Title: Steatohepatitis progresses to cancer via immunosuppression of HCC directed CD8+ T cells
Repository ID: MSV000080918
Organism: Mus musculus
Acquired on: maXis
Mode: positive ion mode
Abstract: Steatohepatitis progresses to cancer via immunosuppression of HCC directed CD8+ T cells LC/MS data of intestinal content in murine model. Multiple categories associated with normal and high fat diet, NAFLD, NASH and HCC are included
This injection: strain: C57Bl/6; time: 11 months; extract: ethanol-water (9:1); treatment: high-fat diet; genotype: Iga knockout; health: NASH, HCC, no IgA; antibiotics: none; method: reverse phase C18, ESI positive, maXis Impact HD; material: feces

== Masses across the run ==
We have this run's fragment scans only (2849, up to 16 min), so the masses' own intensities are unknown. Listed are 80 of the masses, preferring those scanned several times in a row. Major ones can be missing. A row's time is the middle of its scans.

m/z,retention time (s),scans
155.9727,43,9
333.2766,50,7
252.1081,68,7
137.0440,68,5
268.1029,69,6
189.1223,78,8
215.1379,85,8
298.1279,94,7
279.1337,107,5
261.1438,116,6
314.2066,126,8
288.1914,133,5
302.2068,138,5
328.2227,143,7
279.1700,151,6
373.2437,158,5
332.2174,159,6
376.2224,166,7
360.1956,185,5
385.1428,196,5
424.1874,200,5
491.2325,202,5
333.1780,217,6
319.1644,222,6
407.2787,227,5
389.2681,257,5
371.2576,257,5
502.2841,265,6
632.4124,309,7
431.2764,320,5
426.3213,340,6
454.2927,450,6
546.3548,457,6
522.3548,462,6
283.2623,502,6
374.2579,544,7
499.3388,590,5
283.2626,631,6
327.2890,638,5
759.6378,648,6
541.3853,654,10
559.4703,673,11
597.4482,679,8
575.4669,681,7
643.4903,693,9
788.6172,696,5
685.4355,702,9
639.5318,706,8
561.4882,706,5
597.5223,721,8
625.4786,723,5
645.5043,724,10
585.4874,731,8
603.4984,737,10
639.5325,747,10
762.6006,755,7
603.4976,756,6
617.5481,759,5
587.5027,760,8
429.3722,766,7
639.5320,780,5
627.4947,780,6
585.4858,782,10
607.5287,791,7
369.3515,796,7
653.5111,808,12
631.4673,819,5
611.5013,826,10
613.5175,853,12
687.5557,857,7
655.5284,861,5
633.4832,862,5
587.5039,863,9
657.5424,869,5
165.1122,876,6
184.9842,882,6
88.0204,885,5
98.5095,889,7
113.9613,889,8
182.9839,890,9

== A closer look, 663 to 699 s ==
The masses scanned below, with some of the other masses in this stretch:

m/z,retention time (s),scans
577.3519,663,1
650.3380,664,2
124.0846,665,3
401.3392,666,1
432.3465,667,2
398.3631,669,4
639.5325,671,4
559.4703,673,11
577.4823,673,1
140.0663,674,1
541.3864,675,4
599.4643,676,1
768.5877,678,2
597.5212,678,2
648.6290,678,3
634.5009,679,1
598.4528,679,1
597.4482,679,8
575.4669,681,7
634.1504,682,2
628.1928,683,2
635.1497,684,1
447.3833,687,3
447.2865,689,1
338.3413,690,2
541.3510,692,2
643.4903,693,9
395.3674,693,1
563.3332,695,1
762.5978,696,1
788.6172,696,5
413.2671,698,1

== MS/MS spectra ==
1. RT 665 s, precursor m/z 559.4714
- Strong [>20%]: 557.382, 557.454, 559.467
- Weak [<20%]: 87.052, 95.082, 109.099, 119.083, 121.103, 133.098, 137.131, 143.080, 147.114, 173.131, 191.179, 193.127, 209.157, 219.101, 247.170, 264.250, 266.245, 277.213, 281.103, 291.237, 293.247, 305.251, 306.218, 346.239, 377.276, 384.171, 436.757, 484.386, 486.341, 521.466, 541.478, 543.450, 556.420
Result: Ion formula probably C36H63O4+.

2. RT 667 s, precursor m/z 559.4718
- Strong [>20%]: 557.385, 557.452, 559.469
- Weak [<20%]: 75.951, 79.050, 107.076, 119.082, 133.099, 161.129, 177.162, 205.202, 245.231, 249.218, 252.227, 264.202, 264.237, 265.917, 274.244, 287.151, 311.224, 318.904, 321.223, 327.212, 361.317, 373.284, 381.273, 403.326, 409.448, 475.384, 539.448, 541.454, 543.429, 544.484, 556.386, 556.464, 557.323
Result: Ion formula probably C36H63O4+.

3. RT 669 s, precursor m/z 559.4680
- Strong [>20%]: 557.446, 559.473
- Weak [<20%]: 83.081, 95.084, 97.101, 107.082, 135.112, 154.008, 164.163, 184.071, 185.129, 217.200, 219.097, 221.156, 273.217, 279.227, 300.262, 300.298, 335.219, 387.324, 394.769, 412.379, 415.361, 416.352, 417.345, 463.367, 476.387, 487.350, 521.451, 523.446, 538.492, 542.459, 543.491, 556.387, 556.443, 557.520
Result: Low-mass fragments fit 135.112 C5H15N2O2+, 95.084 C7H11+.

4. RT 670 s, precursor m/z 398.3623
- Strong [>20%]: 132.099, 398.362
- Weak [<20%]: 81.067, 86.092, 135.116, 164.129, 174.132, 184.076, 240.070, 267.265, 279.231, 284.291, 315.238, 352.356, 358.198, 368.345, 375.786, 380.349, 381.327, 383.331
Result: Composition C24H48NO3+; not identified further. This scan alone may not settle the call. Some main peaks are unassigned, so the spectrum may be mixed.

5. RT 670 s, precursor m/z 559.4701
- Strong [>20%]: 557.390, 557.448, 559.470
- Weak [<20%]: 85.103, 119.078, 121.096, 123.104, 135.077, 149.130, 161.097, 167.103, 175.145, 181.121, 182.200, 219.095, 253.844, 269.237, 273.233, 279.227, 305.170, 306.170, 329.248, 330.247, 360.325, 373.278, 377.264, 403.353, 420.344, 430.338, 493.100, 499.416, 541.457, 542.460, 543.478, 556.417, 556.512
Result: Ion formula probably C36H63O4+.

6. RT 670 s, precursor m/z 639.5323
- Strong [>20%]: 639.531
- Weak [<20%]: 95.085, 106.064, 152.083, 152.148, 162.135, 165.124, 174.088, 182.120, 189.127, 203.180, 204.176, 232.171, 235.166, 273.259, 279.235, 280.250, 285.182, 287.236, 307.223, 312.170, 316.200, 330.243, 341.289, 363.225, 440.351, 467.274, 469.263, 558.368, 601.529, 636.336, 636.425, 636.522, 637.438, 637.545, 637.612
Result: Low-mass fragments fit 106.064 C7H8N+, 95.085 C7H11+.

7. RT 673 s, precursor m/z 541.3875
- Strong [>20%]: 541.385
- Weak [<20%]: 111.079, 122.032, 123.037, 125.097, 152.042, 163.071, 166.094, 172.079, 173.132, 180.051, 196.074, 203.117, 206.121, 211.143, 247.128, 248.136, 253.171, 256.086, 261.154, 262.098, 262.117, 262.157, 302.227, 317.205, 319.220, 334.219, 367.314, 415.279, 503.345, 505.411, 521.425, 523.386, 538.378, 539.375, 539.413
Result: Ion formula probably C34H53O5+. This scan alone may not settle the call.

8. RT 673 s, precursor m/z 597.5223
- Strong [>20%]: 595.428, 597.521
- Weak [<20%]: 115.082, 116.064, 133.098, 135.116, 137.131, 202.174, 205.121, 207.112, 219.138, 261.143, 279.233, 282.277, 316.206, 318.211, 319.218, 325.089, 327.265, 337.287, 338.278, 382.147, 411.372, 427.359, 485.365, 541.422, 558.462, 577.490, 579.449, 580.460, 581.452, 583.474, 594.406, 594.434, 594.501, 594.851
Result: Low-mass fragments fit 137.131 C10H17+, 135.116 C10H15+.

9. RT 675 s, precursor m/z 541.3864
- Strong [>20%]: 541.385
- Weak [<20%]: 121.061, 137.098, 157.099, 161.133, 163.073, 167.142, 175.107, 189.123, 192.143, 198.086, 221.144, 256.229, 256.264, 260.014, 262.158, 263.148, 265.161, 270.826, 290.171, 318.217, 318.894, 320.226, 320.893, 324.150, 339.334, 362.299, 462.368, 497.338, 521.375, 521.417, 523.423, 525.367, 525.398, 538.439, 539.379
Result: Ion formula probably C34H53O5+. This scan alone may not settle the call.

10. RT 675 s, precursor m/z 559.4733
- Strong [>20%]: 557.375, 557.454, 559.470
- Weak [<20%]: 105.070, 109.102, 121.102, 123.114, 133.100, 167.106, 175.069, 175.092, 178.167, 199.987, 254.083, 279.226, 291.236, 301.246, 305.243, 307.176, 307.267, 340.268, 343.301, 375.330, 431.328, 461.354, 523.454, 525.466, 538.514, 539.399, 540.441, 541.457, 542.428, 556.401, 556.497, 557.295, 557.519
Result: Ion formula probably C36H63O4+. This scan alone may not settle the call.

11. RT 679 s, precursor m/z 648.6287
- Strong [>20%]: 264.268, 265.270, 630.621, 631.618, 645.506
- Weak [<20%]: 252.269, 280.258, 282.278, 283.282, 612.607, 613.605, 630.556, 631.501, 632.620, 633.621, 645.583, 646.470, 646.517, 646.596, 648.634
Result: [M+H]+ of Cer 18:1;O2/24:1, C42H81NO3 (rule-based lipid annotation).

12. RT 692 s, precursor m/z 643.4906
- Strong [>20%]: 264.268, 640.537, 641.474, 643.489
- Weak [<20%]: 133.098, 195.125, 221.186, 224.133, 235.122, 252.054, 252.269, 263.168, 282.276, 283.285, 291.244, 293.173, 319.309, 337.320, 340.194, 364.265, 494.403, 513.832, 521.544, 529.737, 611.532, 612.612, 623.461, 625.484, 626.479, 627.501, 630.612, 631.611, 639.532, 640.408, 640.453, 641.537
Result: Ion formula probably C38H68NaO6+. This scan alone may not settle the call.

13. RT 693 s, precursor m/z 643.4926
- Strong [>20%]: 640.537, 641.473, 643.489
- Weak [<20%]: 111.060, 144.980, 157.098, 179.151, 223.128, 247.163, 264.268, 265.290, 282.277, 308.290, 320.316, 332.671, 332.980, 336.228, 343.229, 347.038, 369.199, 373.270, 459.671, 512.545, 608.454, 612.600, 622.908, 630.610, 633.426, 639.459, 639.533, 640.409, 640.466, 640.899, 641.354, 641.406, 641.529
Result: Ion formula probably C38H68NaO6+. This scan alone may not settle the call.

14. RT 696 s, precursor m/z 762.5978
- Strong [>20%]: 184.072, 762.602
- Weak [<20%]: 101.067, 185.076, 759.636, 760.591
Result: Level 3: PC 34:0 | C42H84NO8P | [M+H]+.
Fragment ions: 762.602 = C42H85NO8P+ (precursor); 184.072 = C5H15NO4P+

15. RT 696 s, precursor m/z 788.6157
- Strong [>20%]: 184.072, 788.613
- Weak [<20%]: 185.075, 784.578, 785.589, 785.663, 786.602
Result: Lipid: PC 36:1 (C44H86NO8P, [M+H]+).
Fragment ions: 788.613 = C44H87NO8P+ (precursor); 184.072 = C5H15NO4P+

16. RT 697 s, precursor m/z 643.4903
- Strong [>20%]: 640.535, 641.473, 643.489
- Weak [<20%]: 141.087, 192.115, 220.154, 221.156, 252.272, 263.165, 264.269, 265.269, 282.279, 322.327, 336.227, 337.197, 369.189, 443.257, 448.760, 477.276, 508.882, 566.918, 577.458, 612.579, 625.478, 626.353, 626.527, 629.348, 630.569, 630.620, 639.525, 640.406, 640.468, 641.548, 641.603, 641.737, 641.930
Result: Ion formula probably C38H68NaO6+. This scan alone may not settle the call.

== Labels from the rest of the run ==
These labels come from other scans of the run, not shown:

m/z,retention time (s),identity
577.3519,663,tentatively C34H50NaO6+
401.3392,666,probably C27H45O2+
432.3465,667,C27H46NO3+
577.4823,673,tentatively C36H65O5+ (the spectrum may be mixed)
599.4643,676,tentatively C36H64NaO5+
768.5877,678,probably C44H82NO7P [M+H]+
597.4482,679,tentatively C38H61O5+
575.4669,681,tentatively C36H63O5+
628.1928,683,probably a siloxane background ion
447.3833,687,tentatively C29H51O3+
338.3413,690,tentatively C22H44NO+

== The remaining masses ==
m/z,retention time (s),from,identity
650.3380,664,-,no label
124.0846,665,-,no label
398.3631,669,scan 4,probably C24H48NO3+ (the spectrum may be mixed)
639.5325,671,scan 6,no label
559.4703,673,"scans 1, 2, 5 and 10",tentatively C36H63O4+
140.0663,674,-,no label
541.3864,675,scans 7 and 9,tentatively C34H53O5+
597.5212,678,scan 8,no label
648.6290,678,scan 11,"Cer 18:1;O2/24:1, C42H81NO3 [M+H]+"
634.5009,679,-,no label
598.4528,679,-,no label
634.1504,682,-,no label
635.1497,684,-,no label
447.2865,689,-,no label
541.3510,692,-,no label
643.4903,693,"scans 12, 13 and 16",tentatively C38H68NaO6+
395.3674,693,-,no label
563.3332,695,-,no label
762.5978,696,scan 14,"PC 34:0, C42H84NO8P [M+H]+"
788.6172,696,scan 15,"PC 36:1, C44H86NO8P [M+H]+"
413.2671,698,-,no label